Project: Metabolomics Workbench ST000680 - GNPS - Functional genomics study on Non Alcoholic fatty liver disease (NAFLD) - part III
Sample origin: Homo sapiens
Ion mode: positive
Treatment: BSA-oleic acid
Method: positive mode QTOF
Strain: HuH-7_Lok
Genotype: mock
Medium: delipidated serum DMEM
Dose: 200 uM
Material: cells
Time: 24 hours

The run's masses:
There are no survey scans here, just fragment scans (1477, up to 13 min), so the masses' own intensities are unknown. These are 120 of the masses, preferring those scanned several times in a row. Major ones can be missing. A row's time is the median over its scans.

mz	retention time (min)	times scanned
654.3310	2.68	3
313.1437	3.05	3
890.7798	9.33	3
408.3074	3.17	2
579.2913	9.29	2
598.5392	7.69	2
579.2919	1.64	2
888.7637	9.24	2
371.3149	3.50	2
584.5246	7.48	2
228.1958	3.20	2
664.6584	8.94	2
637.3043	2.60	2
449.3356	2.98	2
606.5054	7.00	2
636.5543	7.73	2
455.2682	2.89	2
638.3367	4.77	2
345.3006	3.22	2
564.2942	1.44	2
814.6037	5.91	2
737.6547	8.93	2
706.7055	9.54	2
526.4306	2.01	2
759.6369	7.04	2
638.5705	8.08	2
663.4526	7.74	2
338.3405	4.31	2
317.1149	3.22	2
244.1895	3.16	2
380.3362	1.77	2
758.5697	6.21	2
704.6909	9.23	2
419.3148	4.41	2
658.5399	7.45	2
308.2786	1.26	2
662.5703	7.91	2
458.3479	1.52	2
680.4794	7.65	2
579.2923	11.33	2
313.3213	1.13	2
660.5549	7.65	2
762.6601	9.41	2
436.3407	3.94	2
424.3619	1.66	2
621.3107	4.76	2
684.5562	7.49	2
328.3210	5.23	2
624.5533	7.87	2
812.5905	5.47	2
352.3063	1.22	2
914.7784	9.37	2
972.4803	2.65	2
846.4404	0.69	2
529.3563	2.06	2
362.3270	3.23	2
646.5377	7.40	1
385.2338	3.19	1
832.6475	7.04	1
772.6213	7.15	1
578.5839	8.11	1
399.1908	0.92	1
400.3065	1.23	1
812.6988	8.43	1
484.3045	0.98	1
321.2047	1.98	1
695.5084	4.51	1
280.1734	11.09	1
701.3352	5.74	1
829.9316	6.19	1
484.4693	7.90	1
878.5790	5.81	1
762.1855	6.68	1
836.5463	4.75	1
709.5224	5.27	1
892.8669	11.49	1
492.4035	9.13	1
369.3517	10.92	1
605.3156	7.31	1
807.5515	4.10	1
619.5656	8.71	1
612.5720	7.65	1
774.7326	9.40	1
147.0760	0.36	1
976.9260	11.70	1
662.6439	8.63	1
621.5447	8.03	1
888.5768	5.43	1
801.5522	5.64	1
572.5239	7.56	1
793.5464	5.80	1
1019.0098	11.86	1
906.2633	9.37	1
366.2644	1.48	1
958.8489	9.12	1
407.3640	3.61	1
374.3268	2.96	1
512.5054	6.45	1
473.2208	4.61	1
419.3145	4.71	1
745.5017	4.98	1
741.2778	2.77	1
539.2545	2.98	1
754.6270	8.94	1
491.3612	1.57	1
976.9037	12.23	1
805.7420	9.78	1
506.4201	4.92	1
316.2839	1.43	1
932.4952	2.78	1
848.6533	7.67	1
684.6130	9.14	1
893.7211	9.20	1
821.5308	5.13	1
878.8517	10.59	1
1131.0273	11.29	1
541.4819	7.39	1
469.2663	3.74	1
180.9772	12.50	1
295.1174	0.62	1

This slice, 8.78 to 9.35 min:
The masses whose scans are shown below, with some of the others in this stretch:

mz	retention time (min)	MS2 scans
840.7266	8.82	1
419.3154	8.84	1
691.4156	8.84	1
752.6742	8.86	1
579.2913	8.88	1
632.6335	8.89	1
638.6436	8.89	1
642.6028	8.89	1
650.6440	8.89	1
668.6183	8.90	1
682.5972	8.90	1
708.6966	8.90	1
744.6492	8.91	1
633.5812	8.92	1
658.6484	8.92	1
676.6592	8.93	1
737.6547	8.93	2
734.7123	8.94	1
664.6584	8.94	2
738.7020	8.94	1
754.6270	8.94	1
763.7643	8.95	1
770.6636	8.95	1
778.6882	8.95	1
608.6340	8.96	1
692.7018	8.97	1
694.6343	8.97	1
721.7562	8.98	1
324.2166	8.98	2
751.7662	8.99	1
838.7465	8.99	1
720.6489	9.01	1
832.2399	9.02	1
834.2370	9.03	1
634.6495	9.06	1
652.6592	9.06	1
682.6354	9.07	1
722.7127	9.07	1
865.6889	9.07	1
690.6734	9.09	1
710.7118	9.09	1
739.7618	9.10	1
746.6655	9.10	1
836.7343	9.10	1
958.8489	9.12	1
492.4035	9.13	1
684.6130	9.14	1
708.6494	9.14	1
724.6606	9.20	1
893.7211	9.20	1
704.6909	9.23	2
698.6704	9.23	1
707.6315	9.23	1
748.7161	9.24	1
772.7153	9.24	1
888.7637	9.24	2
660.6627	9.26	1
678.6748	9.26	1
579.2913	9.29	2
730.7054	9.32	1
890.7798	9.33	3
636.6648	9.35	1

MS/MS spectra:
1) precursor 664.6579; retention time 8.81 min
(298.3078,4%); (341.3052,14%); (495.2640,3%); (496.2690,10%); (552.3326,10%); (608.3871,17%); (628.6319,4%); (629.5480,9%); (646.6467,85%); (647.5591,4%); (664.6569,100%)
Tentatively the lipid Cer 43:1;O2 (C43H85NO3, [M+H]+).
Fragment ions: 341.3052 C21H41O3+; 646.6467 C43H84NO2+; 664.6569 C43H86NO3+ precursor

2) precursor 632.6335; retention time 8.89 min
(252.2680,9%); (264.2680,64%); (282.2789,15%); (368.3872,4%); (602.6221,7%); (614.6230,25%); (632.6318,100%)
The ion is C42H82NO2+. Likely class: Sphingolipids.
Fragment ions: 252.2680 C17H34N+; 264.2680 C18H34N+; 282.2789 C18H36NO+; 368.3872 C24H50NO+; 602.6221 C41H80NO+; 614.6230 C42H80NO+; 632.6318 C42H82NO2+ precursor

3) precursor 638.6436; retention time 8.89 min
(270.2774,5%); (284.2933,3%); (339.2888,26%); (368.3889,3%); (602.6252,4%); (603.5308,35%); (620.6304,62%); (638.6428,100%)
Ion C41H84NO3+, likely [M+H]+ of C41H83NO3; structure open.
Fragment ions: 270.2774 C17H36NO+; 284.2933 C18H38NO+; 339.2888 C21H39O3+; 368.3889 C24H50NO+; 602.6252 C41H80NO+; 620.6304 C41H82NO2+; 638.6428 C41H84NO3+ precursor

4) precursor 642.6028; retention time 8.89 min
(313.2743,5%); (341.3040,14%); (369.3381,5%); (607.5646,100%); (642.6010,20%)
Tentative composition C39H80NO5+.
Fragment ions: 313.2743 C19H37O3+; 341.3040 C21H41O3+; 369.3381 C23H45O3+; 607.5646 C39H75O4+; 642.6010 C39H80NO5+ precursor

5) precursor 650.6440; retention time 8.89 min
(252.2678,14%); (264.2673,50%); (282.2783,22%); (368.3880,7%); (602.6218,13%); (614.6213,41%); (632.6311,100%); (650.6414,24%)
Level 3: Cer 18:1;O2/24:0 | C42H83NO3 | [M+H]+.
Fragment ions: 252.2678 C17H34N+; 264.2673 C18H34N+; 282.2783 C18H36NO+; 368.3880 C24H50NO+; 602.6218 C41H80NO+; 614.6213 C42H80NO+; 632.6311 C42H82NO2+; 650.6414 C42H84NO3+ precursor

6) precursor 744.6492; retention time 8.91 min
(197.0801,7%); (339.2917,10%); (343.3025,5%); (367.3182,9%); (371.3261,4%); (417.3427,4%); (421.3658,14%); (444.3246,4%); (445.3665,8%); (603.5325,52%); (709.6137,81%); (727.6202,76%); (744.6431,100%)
Losses from the precursor: NH3 to 727.6202, H2O + NH3 to 709.6137. Formula candidates: C47H86NO5+ 0.85. If right, neutral C47H82O5, [M+NH4]+. Under C47H86NO5+: assigned product ions: 727.6202 C47H83O5+, 709.6137 C47H81O4+, 603.5325 C39H71O4+, 445.3665 C29H49O3+, 421.3658 C27H49O3+, 367.3182 C23H43O3+, 197.0801 C10H13O4+. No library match.

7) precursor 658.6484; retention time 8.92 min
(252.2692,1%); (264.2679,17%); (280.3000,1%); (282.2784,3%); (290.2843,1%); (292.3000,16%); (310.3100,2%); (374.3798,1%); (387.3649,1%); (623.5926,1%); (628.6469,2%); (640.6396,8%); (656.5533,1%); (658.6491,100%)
The ion is C44H84NO2+.
Fragment ions: 252.2692 C17H34N+; 264.2679 C18H34N+; 280.3000 C19H38N+; 282.2784 C18H36NO+; 290.2843 C20H36N+; 292.3000 C20H38N+; 310.3100 C20H40NO+; 374.3798 C26H48N+; 387.3649 C27H47O+; 640.6396 C44H82NO+; 658.6491 C44H84NO2+ precursor

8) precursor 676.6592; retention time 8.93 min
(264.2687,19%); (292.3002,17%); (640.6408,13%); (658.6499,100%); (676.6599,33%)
The ion is C44H86NO3+.
Fragment ions: 264.2687 C18H34N+; 292.3002 C20H38N+; 640.6408 C44H82NO+; 658.6499 C44H84NO2+; 676.6599 C44H86NO3+ precursor

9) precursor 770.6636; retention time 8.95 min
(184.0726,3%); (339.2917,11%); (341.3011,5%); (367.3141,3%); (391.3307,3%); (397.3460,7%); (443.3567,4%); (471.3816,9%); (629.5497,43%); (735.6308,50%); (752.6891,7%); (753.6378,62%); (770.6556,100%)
Losses from the precursor: NH3 to 753.6378, H2O + NH3 to 735.6308. No formula scored well. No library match.

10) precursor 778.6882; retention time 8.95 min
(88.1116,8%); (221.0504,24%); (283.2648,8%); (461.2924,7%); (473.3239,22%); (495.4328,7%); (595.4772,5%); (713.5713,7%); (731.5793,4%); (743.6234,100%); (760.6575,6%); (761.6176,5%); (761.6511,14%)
Tentative composition C48H92NO6+. This scan alone may not settle the call.

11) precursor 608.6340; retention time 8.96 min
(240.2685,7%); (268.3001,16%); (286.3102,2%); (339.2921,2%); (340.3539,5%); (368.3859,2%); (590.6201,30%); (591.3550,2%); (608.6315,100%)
Ion C40H82NO2+, likely [M+H]+ of C40H81NO2; structure open.
Fragment ions: 240.2685 C16H34N+; 268.3001 C18H38N+; 286.3102 C18H40NO+; 590.6201 C40H80NO+; 608.6315 C40H82NO2+ precursor

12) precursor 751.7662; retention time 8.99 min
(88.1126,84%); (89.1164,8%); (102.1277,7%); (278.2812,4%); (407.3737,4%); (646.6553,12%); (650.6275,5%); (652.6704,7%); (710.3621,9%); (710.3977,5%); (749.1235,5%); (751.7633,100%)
Small ions: 102.1277 C6H16N+, 88.1126 C5H14N+. Formula candidates: C48H99N2O3+ 0.12. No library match.

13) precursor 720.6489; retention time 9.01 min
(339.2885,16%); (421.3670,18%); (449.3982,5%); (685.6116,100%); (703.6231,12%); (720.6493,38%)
Tentative composition C45H86NO5+.
Fragment ions: 339.2885 C21H39O3+; 421.3670 C27H49O3+; 449.3982 C29H53O3+; 685.6116 C45H81O4+; 703.6231 C45H83O5+; 720.6493 C45H86NO5+ precursor

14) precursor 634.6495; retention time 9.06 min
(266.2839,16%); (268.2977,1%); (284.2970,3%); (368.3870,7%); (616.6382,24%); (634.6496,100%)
The ion is C42H84NO2+.
Fragment ions: 266.2839 C18H36N+; 368.3870 C24H50NO+; 616.6382 C42H82NO+; 634.6496 C42H84NO2+ precursor

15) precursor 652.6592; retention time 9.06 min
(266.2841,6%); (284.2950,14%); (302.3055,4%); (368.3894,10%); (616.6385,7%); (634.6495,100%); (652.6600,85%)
[M+H]+ of Cer 42:0;O2, C42H85NO3; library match, given at the level the spectrum supports.
Fragment ions: 266.2841 C18H36N+; 284.2950 C18H38NO+; 302.3055 C18H40NO2+; 368.3894 C24H50NO+; 616.6385 C42H82NO+; 634.6495 C42H84NO2+; 652.6600 C42H86NO3+ precursor

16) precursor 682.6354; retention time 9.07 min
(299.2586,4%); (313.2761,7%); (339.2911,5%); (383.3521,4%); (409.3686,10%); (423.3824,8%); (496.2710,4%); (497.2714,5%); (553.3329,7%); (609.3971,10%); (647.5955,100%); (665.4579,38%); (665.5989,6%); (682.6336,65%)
Tentative composition C42H84NO5+.
Fragment ions: 299.2586 C18H35O3+; 339.2911 C21H39O3+; 383.3521 C24H47O3+; 409.3686 C26H49O3+; 423.3824 C27H51O3+; 647.5955 C42H79O4+; 682.6336 C42H84NO5+ precursor

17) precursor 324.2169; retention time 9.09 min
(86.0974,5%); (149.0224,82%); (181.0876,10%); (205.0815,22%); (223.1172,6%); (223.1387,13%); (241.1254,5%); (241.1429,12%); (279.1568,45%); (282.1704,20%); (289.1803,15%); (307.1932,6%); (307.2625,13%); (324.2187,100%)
Tentative composition C18H30NO4+. This spectrum alone may not be enough to confirm it.
Fragment ions: 149.0224 C8H5O3+; 241.1429 C13H21O4+; 282.1704 C15H24NO4+; 289.1803 C18H25O3+; 324.2187 C18H30NO4+ precursor

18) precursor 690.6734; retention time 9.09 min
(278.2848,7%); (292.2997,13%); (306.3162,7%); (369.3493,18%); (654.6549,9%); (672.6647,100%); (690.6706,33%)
Ion C45H88NO3+, likely [M+H]+ of C45H87NO3; structure open. Likely class: Sphingolipids.
Fragment ions: 278.2848 C19H36N+; 292.2997 C20H38N+; 306.3162 C21H40N+; 369.3493 C27H45+; 654.6549 C45H84NO+; 672.6647 C45H86NO2+; 690.6706 C45H88NO3+ precursor

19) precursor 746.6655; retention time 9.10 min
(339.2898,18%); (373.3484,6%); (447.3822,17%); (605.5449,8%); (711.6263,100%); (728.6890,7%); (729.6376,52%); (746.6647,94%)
Ion C47H88NO5+, likely [M+NH4]+ of C47H84O5; structure open.
Fragment ions: 339.2898 C21H39O3+; 373.3484 C26H45O+; 447.3822 C29H51O3+; 711.6263 C47H83O4+; 729.6376 C47H85O5+; 746.6647 C47H88NO5+ precursor

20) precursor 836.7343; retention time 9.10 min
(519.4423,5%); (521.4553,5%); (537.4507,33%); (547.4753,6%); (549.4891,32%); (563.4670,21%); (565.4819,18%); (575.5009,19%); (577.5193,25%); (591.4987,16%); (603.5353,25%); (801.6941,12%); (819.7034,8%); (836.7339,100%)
Ion C51H98NO7+, likely [M+NH4]+ of C51H94O7; structure open. Likely class: Glycerolipids.
Fragment ions: 519.4423 C33H59O4+; 521.4553 C33H61O4+; 537.4507 C33H61O5+; 547.4753 C35H63O4+; 549.4891 C35H65O4+; 563.4670 C35H63O5+; 565.4819 C35H65O5+; 575.5009 C37H67O4+; 577.5193 C37H69O4+; 591.4987 C37H67O5+; 603.5353 C39H71O4+; 801.6941 C51H93O6+; 819.7034 C51H95O7+; 836.7339 C51H98NO7+ precursor

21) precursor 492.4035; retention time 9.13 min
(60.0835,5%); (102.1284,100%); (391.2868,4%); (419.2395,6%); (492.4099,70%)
Formula candidates: C30H54NO4+ 0.61. If right, neutral C30H53NO4, [M+H]+. Under C30H54NO4+: peaks explained: 391.2868 C24H39O4+, 102.1284 C6H16N+. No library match.

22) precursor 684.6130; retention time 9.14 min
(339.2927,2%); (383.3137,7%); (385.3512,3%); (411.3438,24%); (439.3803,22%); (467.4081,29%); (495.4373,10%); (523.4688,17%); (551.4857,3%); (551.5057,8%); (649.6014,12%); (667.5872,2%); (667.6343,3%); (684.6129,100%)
The ion is C41H82NO6+. Likely class: Glycerolipids.
Fragment ions: 383.3137 C23H43O4+; 439.3803 C27H51O4+; 467.4081 C29H55O4+; 495.4373 C31H59O4+; 523.4688 C33H63O4+; 667.5872 C41H79O6+; 684.6129 C41H82NO6+ precursor

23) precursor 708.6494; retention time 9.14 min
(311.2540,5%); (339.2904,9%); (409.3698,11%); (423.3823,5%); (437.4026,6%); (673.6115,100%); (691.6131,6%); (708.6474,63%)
Tentative composition C44H86NO5+.
Fragment ions: 339.2904 C21H39O3+; 409.3698 C26H49O3+; 423.3823 C27H51O3+; 673.6115 C44H81O4+; 708.6474 C44H86NO5+ precursor

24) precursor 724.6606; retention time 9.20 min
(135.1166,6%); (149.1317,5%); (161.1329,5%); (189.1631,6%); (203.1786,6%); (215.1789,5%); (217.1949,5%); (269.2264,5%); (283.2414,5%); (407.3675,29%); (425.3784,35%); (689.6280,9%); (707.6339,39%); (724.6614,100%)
Ion C48H86NO3+, likely [M+NH4]+ of C48H82O3; structure open.
Fragment ions: 135.1166 C10H15+; 149.1317 C11H17+; 161.1329 C12H17+; 189.1631 C14H21+; 203.1786 C15H23+; 215.1789 C16H23+; 217.1949 C16H25+; 269.2264 C20H29+; 283.2414 C21H31+; 407.3675 C30H47+; 425.3784 C30H49O+; 689.6280 C48H81O2+; 707.6339 C48H83O3+; 724.6614 C48H86NO3+ precursor

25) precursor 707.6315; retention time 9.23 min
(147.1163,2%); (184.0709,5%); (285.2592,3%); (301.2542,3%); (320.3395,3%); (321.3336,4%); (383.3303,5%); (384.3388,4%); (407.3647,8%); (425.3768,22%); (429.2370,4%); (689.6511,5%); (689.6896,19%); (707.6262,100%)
Appears at about the same time as scan 24, and the two masses fit one molecule, C48H82O3, as [M+NH4]+ there and [M+H]+ here. Going by this scan only: Small ions: 147.1163 C11H15+. No formula scored well. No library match.

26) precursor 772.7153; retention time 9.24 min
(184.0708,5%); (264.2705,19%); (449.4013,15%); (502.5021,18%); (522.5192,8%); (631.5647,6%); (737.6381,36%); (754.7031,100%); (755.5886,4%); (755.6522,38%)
Likely the lipid Cer 50:4;O3 (C50H93NO4, [M+H]+).
Fragment ions: 264.2705 C18H34N+; 449.4013 C29H53O3+; 631.5647 C41H75O4+; 754.7031 C50H92NO3+

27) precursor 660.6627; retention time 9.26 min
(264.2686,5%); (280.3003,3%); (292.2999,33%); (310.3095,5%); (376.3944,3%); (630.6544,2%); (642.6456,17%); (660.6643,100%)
Ion C44H86NO2+, likely [M+H-H2O]+ of C44H87NO3; structure open.
Fragment ions: 264.2686 C18H34N+; 280.3003 C19H38N+; 292.2999 C20H38N+; 310.3095 C20H40NO+; 376.3944 C26H50N+; 630.6544 C43H84NO+; 660.6643 C44H86NO2+ precursor

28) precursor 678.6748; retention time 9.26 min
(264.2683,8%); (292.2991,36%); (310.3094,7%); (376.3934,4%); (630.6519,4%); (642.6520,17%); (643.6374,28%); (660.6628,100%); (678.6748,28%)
Elutes with scan 27, and the two masses fit one molecule, C44H87NO3, as [M+H-H2O]+ there and [M+H]+ here. Tentatively the lipid Cer 44:1;O2 (C44H87NO3, [M+H]+).
Fragment ions: 264.2683 C18H34N+; 292.2991 C20H38N+; 310.3094 C20H40NO+; 376.3934 C26H50N+; 630.6519 C43H84NO+; 642.6520 C44H84NO+; 643.6374 C44H83O2+; 660.6628 C44H86NO2+; 678.6748 C44H88NO3+ precursor

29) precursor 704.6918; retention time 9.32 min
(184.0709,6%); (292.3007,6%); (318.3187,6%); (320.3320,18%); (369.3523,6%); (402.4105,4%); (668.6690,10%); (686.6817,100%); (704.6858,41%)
Ion C46H90NO3+, likely [M+H]+ of C46H89NO3; structure open.
Fragment ions: 292.3007 C20H38N+; 320.3320 C22H42N+; 369.3523 C27H45+; 402.4105 C28H52N+; 668.6690 C46H86NO+; 686.6817 C46H88NO2+; 704.6858 C46H90NO3+ precursor

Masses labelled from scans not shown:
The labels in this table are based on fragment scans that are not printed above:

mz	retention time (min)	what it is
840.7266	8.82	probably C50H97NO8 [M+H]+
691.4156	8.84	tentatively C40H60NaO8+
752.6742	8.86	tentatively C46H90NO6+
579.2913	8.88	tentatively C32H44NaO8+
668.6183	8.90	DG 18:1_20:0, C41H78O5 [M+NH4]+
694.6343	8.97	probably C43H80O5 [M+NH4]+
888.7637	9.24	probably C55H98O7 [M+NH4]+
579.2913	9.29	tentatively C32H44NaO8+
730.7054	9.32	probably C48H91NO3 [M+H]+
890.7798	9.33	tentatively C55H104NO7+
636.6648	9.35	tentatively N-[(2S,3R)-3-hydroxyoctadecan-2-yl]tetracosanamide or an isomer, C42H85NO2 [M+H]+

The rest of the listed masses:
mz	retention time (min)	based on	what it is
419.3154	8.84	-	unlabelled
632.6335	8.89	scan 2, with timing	probably [M+H-H2O]+ of the molecule that gives 650.6440 (Cer 18:1;O2/24:0)
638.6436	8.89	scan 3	probably C41H83NO3 [M+H]+
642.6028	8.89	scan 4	tentatively C39H80NO5+
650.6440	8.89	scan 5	Cer 18:1;O2/24:0, C42H83NO3 [M+H]+
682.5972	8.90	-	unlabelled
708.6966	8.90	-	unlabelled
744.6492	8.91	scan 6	unlabelled
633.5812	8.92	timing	probably [M+H-H2O]+ of the molecule that gives 668.6183 (DG 18:1_20:0)
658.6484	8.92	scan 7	C44H84NO2+
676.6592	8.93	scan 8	C44H86NO3+
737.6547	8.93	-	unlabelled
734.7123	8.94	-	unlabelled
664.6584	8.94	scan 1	tentatively Cer 43:1;O2, C43H85NO3 [M+H]+
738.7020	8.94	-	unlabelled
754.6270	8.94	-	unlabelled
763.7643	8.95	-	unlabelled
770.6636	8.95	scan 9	unlabelled
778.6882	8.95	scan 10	tentatively C48H92NO6+
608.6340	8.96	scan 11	probably C40H81NO2 [M+H]+
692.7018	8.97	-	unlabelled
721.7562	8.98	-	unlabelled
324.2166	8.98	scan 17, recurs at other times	tentatively C18H30NO4+ (perhaps background, or a peak's tail)
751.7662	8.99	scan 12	unlabelled
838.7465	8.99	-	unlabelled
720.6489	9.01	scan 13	tentatively C45H86NO5+
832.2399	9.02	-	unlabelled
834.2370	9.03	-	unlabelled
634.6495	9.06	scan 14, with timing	probably [M+H-H2O]+ of the molecule that gives 652.6592 (putatively Cer 42:0;O2)
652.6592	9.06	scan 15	putatively Cer 42:0;O2, C42H85NO3 [M+H]+
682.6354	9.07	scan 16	tentatively C42H84NO5+
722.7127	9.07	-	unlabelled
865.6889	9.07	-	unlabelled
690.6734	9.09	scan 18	probably C45H87NO3 [M+H]+
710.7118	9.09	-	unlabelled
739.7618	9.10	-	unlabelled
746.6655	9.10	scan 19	probably C47H84O5 [M+NH4]+
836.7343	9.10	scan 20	probably C51H94O7 [M+NH4]+
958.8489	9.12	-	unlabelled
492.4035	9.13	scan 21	unlabelled
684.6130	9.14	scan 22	C41H82NO6+
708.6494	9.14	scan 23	tentatively C44H86NO5+
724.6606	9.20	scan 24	probably C48H82O3 [M+NH4]+
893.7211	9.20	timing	probably [M+Na]+ of the molecule that gives 888.7637 (C55H98O7)
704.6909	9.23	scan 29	probably C46H89NO3 [M+H]+
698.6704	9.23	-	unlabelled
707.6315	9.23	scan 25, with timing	probably [M+H]+ of the molecule that gives 724.6606 (C48H82O3)
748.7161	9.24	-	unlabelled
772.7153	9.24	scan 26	likely Cer 50:4;O3, C50H93NO4 [M+H]+
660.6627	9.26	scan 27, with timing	probably [M+H-H2O]+ of the molecule that gives 678.6748 (tentatively Cer 44:1;O2)
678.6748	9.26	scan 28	tentatively Cer 44:1;O2, C44H87NO3 [M+H]+

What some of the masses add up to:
- At 8.89 min, 2 masses probably come from one molecule, Cer 18:1;O2/24:0 (C42H83NO3): 650.6440 [M+H]+ and 632.6335 [M+H-H2O]+.
- At 8.90 min, 2 masses probably come from one molecule, DG 18:1_20:0 (C41H78O5): 668.6183 [M+NH4]+ and 633.5812 [M+H-H2O]+.
- At 9.06 min, 2 masses probably come from one molecule, putatively Cer 42:0;O2 (C42H85NO3): 652.6592 [M+H]+ and 634.6495 [M+H-H2O]+.
- At 9.20 min, 2 masses probably come from one molecule, C48H82O3: 724.6606 [M+NH4]+ and 707.6315 [M+H]+.
- At 9.24 min, 2 masses probably come from one molecule, C55H98O7: 888.7637 [M+NH4]+ and 893.7211 [M+Na]+.
- At 9.26 min, 2 masses probably come from one molecule, tentatively Cer 44:1;O2 (C44H87NO3): 678.6748 [M+H]+ and 660.6627 [M+H-H2O]+.